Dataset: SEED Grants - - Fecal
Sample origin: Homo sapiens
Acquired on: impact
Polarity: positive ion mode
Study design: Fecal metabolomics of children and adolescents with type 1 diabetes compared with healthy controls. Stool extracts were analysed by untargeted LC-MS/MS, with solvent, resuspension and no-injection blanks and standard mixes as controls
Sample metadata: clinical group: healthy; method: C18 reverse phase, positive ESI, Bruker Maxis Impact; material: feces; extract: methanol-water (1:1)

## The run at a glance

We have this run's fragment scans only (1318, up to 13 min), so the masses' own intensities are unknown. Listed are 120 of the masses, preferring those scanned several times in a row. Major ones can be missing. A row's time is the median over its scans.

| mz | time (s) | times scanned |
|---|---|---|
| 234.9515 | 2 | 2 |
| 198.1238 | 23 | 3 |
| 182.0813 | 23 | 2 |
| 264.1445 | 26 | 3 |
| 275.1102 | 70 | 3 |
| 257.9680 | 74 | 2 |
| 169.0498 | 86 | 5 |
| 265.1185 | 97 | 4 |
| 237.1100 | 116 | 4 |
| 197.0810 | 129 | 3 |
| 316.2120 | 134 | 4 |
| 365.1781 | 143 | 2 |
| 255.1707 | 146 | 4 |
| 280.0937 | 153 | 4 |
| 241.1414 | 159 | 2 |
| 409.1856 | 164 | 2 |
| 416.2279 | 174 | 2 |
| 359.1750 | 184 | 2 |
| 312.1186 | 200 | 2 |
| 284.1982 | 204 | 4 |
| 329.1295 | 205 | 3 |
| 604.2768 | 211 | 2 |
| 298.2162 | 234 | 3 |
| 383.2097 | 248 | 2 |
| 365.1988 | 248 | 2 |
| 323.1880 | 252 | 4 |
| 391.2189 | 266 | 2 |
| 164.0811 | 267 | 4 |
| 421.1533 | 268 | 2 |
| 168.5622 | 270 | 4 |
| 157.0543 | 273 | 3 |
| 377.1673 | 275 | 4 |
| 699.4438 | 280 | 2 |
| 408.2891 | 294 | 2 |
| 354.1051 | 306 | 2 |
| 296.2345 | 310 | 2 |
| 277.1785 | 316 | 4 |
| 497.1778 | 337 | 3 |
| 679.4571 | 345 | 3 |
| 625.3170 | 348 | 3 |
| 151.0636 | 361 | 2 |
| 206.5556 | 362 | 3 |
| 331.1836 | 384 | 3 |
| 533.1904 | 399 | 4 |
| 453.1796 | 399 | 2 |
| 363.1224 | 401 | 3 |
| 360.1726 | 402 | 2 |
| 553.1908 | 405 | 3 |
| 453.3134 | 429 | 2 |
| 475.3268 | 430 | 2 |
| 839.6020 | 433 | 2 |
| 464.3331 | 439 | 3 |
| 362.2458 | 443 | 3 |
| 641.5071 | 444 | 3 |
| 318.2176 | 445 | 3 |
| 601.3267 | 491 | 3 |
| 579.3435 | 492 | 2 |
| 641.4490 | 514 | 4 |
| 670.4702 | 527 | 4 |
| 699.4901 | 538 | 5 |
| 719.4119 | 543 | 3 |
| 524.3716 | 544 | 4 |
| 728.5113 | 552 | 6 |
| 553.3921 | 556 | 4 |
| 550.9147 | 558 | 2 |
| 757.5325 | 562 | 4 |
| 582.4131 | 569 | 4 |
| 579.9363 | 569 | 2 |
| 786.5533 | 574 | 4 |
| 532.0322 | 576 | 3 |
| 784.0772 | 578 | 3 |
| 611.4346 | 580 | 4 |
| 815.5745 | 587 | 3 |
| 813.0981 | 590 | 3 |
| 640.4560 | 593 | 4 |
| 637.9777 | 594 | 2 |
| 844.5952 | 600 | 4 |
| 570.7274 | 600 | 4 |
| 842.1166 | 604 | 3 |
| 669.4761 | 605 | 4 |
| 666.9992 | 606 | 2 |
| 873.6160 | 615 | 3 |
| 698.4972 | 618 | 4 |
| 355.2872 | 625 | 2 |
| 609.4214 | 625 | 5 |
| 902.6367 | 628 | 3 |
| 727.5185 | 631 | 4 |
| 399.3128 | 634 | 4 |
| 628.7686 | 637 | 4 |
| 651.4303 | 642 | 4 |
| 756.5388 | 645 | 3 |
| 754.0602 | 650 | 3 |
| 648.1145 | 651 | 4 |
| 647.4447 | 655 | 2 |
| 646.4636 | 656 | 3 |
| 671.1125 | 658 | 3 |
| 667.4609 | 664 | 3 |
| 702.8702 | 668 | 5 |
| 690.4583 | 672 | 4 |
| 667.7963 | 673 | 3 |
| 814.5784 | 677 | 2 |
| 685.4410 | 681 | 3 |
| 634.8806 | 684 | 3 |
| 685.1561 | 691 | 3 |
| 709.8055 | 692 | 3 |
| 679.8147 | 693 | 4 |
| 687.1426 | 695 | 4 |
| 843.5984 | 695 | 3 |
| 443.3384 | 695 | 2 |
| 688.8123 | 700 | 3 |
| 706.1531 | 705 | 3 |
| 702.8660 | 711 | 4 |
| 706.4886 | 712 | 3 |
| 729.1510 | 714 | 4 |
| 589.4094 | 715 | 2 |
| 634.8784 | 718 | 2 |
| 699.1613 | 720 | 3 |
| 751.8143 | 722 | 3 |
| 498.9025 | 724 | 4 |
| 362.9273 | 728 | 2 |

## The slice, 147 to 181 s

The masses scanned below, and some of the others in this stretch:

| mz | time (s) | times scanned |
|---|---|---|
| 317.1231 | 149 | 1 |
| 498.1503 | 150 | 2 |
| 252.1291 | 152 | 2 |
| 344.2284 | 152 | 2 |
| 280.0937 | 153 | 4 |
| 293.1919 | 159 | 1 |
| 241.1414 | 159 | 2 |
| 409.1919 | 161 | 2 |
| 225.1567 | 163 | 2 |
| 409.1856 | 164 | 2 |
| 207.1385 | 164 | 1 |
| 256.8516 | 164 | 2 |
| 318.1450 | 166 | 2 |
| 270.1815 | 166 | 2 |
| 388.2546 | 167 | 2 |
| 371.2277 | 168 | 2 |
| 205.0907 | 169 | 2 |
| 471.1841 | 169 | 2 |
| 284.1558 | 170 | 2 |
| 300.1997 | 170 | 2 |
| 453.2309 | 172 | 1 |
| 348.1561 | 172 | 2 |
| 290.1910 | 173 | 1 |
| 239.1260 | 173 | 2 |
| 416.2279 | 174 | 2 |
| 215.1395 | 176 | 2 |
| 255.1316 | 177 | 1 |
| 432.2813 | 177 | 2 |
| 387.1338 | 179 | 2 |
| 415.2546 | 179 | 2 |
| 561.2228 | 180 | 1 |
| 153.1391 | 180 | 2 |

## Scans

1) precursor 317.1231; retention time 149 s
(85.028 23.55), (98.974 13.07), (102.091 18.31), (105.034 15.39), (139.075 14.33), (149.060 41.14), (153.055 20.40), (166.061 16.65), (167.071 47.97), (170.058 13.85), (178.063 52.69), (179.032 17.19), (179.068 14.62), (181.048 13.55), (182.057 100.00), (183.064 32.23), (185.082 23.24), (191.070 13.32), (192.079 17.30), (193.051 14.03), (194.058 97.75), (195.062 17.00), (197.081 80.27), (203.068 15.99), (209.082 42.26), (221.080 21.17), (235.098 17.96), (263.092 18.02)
Likely formula C14H20O8 ([M+H]+, ion C14H21O8+). (p = 0.93).
Peaks:
- 85.028: C4H5O2+
- 105.034: C7H5O+
- 139.075: C8H11O2+
- 149.060: C9H9O2+
- 153.055: C8H9O3+
- 167.071: C9H11O3+
- 181.048: C9H9O4+
- 183.064: C9H11O4+
- 185.082: C9H13O4+
- 191.070: C11H11O3+
- 197.081: C10H13O4+
- 209.082: C11H13O4+
- 221.080: C12H13O4+
- 235.098: C13H15O4+
- 263.092: C14H15O5+

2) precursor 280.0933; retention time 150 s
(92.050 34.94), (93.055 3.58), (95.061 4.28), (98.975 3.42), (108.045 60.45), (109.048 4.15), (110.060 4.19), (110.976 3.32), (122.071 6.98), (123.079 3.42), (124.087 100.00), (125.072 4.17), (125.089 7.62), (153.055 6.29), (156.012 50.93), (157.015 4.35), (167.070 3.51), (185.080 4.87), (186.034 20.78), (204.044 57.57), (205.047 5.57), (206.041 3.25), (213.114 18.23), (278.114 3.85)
Formula candidates: C12H14N3O5+ 0.70; C8H20NNaO6P+ 0.22. The first would be C12H13N3O5 as [M+H]+. Under C12H14N3O5+: fragment formulas: 185.080 C9H13O4+, 153.055 C8H9O3+, 125.072 C6H9N2O+, 124.087 C6H10N3+, 122.071 C6H8N3+, 110.060 C6H8NO+, 108.045 C6H6NO+, 95.061 C5H7N2+, 92.050 C6H6N+.

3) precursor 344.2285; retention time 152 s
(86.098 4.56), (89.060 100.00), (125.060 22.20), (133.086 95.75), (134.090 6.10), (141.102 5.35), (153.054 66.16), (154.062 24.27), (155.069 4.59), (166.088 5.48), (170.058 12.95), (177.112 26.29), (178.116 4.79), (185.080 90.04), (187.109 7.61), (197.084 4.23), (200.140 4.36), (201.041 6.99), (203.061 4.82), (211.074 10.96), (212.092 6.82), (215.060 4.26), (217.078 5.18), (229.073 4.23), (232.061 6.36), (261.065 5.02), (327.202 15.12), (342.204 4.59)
Likely heptaethylene glycol, OCCOCCOCCOCCOCCOCCOCCO (C14H30O8, [M+NH4]+). (p = 0.83). Likely class: Organooxygen compounds.
Possible structures for C14H30O8 [M+NH4]+ (probability):
- heptaethylene glycol, OCCOCCOCCOCCOCCOCCOCCO, p=0.83
- other, p=0.17
Peaks:
- 89.060: C4H9O2+ (piece *CCOCCO)
- 125.060: C7H9O2+
- 133.086: C6H13O3+ (piece *CCOCCOCCO)
- 153.054: C8H9O3+
- 155.069: C8H11O3+
- 166.088: C9H12NO2+
- 177.112: C8H17O4+ (piece *CCOCCOCCOCCO)
- 185.080: C9H13O4+
- 327.202: C14H31O8+

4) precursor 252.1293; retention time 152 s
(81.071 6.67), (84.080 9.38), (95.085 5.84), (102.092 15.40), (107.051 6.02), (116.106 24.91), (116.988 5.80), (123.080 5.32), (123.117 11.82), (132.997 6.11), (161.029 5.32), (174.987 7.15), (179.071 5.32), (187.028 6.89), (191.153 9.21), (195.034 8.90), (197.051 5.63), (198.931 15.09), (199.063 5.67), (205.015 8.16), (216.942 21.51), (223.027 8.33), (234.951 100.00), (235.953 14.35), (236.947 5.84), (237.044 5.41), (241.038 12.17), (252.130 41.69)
Low-mass fragments fit 84.080 C5H10N+, 81.071 C6H9+.

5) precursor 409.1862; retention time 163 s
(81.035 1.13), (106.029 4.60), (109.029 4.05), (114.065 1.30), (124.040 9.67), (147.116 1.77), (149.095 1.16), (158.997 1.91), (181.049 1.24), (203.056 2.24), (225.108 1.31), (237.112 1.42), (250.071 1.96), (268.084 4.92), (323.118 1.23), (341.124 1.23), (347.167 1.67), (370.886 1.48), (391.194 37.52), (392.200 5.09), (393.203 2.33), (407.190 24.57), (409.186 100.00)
Best ion formula, uncertain: C19H30NaO8+. A better scan would help confirm this.

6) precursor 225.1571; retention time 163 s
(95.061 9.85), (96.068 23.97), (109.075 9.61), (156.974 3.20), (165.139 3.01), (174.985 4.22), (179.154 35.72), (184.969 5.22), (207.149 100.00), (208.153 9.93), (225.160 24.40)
Tentatively 8-(1-methylimidazol-2-yl)octanoic acid, Cn1ccnc1CCCCCCCC(=O)O (C12H20N2O2, [M+H]+). (p = 0.50). Likely class: Fatty Acyls.
Possible structures for C12H20N2O2 [M+H]+ (probability):
- 8-(1-methylimidazol-2-yl)octanoic acid, Cn1ccnc1CCCCCCCC(=O)O, p=0.50
- other, p=0.50
Peaks:
- 95.061: C5H7N2+
- 109.075: C6H9N2+
- 179.154: C11H19N2+
- 207.149: C12H19N2O+
- 225.160: C12H21N2O2+ precursor

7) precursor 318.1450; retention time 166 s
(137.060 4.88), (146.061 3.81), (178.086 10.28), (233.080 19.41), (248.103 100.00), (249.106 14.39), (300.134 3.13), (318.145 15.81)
Likely formula C16H19N3O4 ([M+H]+, ion C16H20N3O4+). (p = 0.97).
Peaks:
- 137.060: C8H9O2+
- 178.086: C10H12NO2+
- 233.080: C13H13O4+
- 248.103: C12H14N3O3+
- 318.145: C16H20N3O4+ precursor

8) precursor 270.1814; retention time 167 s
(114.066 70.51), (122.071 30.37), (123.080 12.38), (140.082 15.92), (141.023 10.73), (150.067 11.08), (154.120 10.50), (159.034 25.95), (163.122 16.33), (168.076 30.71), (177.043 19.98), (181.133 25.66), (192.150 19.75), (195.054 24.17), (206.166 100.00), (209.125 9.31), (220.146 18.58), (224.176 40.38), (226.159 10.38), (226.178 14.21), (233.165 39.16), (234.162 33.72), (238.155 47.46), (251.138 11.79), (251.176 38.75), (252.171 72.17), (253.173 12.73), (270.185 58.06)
Best ion formula, uncertain: C13H24N3O3+. (p = 0.54).
Peaks:
- 114.066: C4H8N3O+
- 122.071: C6H8N3+
- 123.080: C8H11O+
- 140.082: C6H10N3O+
- 163.122: C10H15N2+
- 168.076: C7H10N3O2+
- 181.133: C10H17N2O+
- 192.150: C11H18N3+
- 206.166: C12H20N3+
- 220.146: C12H18N3O+
- 224.176: C12H22N3O+
- 234.162: C13H20N3O+
- 238.155: C12H20N3O2+
- 252.171: C13H22N3O2+
- 270.185: C13H24N3O3+ precursor

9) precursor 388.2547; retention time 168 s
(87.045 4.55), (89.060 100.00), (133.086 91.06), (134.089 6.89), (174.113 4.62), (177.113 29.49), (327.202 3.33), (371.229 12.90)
Likely Octaethylene glycol, OCCOCCOCCOCCOCCOCCOCCOCCO (C16H34O9, [M+NH4]+). (p = 0.88). Likely class: Organooxygen compounds.
Possible structures for C16H34O9 [M+NH4]+ (probability):
- Octaethylene glycol, OCCOCCOCCOCCOCCOCCOCCOCCO, p=0.88
- other, p=0.12
Peaks:
- 87.045: C4H7O2+
- 89.060: C4H9O2+ (piece *CCOCCO)
- 133.086: C6H13O3+ (piece *CCOCCOCCO)
- 174.113: C8H16NO3+
- 177.113: C8H17O4+ (piece *CCOCCOCCOCCO)
- 371.229: C16H35O9+

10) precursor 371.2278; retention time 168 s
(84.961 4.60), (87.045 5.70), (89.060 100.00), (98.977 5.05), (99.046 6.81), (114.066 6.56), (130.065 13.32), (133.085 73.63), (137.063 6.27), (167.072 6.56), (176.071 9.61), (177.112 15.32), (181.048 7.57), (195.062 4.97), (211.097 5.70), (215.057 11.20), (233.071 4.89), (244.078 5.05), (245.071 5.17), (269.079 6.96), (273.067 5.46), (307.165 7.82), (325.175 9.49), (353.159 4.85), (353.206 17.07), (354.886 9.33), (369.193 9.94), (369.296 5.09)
Elutes with scan 9, and together they fit one molecule, C16H34O9, as [M+NH4]+ there and [M+H]+ here. Tentatively Octaethylene glycol, OCCOCCOCCOCCOCCOCCOCCOCCO (C16H34O9, [M+H]+). A better scan would help confirm this. (p = 0.64).
Possible structures for C16H34O9 [M+H]+ (probability):
- Octaethylene glycol, OCCOCCOCCOCCOCCOCCOCCOCCO, p=0.64
- other, p=0.36
Peaks:
- 87.045: C4H7O2+
- 89.060: C4H9O2+
- 99.046: C5H7O2+
- 133.085: C6H13O3+
- 167.072: C9H11O3+
- 177.112: C8H17O4+
- 181.048: C9H9O4+

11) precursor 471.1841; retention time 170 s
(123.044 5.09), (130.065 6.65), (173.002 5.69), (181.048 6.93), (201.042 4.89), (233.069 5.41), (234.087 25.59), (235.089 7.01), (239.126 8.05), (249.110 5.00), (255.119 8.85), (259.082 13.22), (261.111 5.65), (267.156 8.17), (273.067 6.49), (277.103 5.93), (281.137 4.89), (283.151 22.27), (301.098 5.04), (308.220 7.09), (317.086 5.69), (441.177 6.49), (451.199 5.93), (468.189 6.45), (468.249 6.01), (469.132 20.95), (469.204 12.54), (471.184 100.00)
Likely formula C20H32O11 ([M+Na]+, ion C20H32NaO11+). A better scan would help confirm this. (p = 0.86).
Possible structures for C20H32O11 [M+Na]+ (probability):
- COc1cc(CCCO)cc(OC)c1OC(CO)COC1OC(CO)C(O)C(O)C1O (in silico), p=0.10
- COc1cc(OC(CO)COC2OC(CO)C(O)C(O)C2O)c(OC)cc1CCCO, p=0.03
- other, p=0.87
Peaks:
- 123.044: C7H7O2+
- 201.042: C8H9O6+
- 233.069: C9H13O7+
- 261.111: C13H18NaO4+
- 267.156: C13H24NaO4+
- 277.103: C13H18NaO5+
- 441.177: C19H30NaO10+
- 471.184: C20H32NaO11+ precursor

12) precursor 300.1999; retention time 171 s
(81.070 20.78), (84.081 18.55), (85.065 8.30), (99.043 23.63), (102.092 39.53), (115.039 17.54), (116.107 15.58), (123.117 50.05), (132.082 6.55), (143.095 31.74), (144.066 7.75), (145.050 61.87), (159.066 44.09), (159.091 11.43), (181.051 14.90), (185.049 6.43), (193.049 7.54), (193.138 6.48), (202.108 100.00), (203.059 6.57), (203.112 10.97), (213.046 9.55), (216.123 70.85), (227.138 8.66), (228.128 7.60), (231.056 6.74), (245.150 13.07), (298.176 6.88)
Probably not a sample metabolite as such: magnesium adduct ion, MgC12H31NO4Na+. (p = 0.56)

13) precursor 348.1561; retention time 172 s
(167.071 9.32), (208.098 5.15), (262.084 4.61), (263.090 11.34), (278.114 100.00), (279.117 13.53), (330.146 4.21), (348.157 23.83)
Best ion formula, uncertain: C17H22N3O5+. (p = 0.67).
Peaks:
- 167.071: C9H11O3+
- 208.098: C11H14NO3+
- 263.090: C14H15O5+
- 278.114: C13H16N3O4+
- 330.146: C17H20N3O4+
- 348.157: C17H22N3O5+ precursor

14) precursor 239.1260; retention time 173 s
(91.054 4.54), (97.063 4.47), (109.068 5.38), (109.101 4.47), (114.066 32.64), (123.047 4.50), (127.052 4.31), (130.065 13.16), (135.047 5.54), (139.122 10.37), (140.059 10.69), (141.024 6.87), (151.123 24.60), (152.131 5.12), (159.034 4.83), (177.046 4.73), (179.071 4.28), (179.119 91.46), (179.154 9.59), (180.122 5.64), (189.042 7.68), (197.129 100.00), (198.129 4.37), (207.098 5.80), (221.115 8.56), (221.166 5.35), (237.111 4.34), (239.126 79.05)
Unknown.

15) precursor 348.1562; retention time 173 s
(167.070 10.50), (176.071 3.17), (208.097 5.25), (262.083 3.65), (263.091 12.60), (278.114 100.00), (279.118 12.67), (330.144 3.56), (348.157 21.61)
Best ion formula, uncertain: C17H22N3O5+. (p = 0.67).
Peaks:
- 167.070: C9H11O3+
- 208.097: C11H14NO3+
- 263.091: C14H15O5+
- 278.114: C13H16N3O4+
- 348.157: C17H22N3O5+ precursor

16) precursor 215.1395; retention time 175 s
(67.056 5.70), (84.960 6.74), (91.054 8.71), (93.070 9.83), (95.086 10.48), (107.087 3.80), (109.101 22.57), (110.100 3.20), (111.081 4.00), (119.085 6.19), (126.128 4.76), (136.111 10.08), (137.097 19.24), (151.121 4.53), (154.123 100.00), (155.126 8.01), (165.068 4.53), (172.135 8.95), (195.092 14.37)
Best ion formula, uncertain: C10H19N2O3+. (p = 0.63).
Possible structures for C10H18N2O3 [M+H]+ (probability):
- 2-[1-[(carbamoylamino)methyl]cyclohexyl]acetic acid, NC(=O)NCC1(CC(=O)O)CCCCC1, p=0.23
- other, p=0.77
Peaks:
- 67.056: C5H7+
- 91.054: C7H7+
- 93.070: C7H9+
- 95.086: C7H11+
- 109.101: C8H13+
- 119.085: C9H11+
- 126.128: C8H16N+
- 136.111: C9H14N+
- 137.097: C9H13O+
- 154.123: C9H16NO+
- 172.135: C9H18NO2+

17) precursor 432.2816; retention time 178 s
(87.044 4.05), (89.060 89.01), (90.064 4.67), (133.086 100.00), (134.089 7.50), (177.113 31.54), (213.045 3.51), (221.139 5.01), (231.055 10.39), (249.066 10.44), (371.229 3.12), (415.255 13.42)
Likely Nonaethylene glycol, OCCOCCOCCOCCOCCOCCOCCOCCOCCO (C18H38O10, [M+NH4]+). (p = 0.86). Likely class: Organooxygen compounds.
Possible structures for C18H38O10 [M+NH4]+ (probability):
- Nonaethylene glycol, OCCOCCOCCOCCOCCOCCOCCOCCOCCO, p=0.86
- other, p=0.14
Peaks:
- 87.044: C4H7O2+
- 89.060: C4H9O2+ (piece *CCOCCO)
- 133.086: C6H13O3+ (piece *CCOCCOCCO)
- 177.113: C8H17O4+ (piece *CCOCCOCCOCCO)
- 221.139: C10H21O5+ (piece *CCOCCOCCOCCOCCO)
- 415.255: C18H39O10+

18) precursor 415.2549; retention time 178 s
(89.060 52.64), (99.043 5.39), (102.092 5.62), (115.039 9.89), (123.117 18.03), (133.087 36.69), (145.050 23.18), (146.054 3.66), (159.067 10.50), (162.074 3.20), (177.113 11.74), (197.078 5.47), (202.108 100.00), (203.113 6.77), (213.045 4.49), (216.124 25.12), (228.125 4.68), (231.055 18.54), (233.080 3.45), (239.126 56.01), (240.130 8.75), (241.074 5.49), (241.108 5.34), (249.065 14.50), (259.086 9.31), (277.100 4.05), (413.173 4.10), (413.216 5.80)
Appears at about the same time as scan 17, and the two masses fit one molecule, C18H38O10, as [M+NH4]+ there and [M+H]+ here. That would make the ion C18H39O10+.

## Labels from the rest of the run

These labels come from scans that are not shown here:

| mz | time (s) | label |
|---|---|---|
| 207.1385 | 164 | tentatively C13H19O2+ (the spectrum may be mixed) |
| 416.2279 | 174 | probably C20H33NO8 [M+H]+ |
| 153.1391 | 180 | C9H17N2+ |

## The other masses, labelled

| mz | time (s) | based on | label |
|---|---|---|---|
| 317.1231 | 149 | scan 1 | probably C14H20O8 [M+H]+ |
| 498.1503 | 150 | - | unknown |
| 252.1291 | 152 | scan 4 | unknown |
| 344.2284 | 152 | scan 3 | likely heptaethylene glycol, C14H30O8 [M+NH4]+, usually a lab contaminant |
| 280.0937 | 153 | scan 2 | unknown |
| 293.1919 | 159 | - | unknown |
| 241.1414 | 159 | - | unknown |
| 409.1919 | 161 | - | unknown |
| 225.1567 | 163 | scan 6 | tentatively 8-(1-methylimidazol-2-yl)octanoic acid, C12H20N2O2 [M+H]+ |
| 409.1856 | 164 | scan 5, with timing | tentatively C19H30NaO8+, though it may just be [M+K]+ of the molecule that gives 388.2546 (likely Octaethylene glycol), usually a lab contaminant |
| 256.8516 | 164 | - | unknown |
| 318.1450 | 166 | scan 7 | probably C16H19N3O4 [M+H]+ |
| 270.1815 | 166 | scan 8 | tentatively C13H24N3O3+ |
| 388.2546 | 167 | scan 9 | likely Octaethylene glycol, C16H34O9 [M+NH4]+, usually a lab contaminant |
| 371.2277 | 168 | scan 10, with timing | probably [M+H]+ of the molecule that gives 388.2546 (likely Octaethylene glycol), usually a lab contaminant |
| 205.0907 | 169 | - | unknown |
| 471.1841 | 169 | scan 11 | probably C20H32O11 [M+Na]+ |
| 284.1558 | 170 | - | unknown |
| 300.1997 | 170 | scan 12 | probably a magnesium adduct ion |
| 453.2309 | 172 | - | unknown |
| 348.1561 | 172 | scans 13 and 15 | tentatively C17H22N3O5+ |
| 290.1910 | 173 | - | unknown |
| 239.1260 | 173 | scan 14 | unknown |
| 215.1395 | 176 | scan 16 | tentatively C10H19N2O3+ |
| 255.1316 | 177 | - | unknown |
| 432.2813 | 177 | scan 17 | likely Nonaethylene glycol, C18H38O10 [M+NH4]+, usually a lab contaminant |
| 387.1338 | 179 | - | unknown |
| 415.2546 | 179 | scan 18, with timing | probably [M+H]+ of the molecule that gives 432.2813 (likely Nonaethylene glycol), usually a lab contaminant |
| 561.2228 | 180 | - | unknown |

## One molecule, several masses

- At 167 s, 2 masses probably come from one molecule, likely Octaethylene glycol (C16H34O9), usually a lab contaminant: 388.2546 [M+NH4]+ and 371.2277 [M+H]+.
- At 177 s, 2 masses probably come from one molecule, likely Nonaethylene glycol (C18H38O10), usually a lab contaminant: 432.2813 [M+NH4]+ and 415.2546 [M+H]+.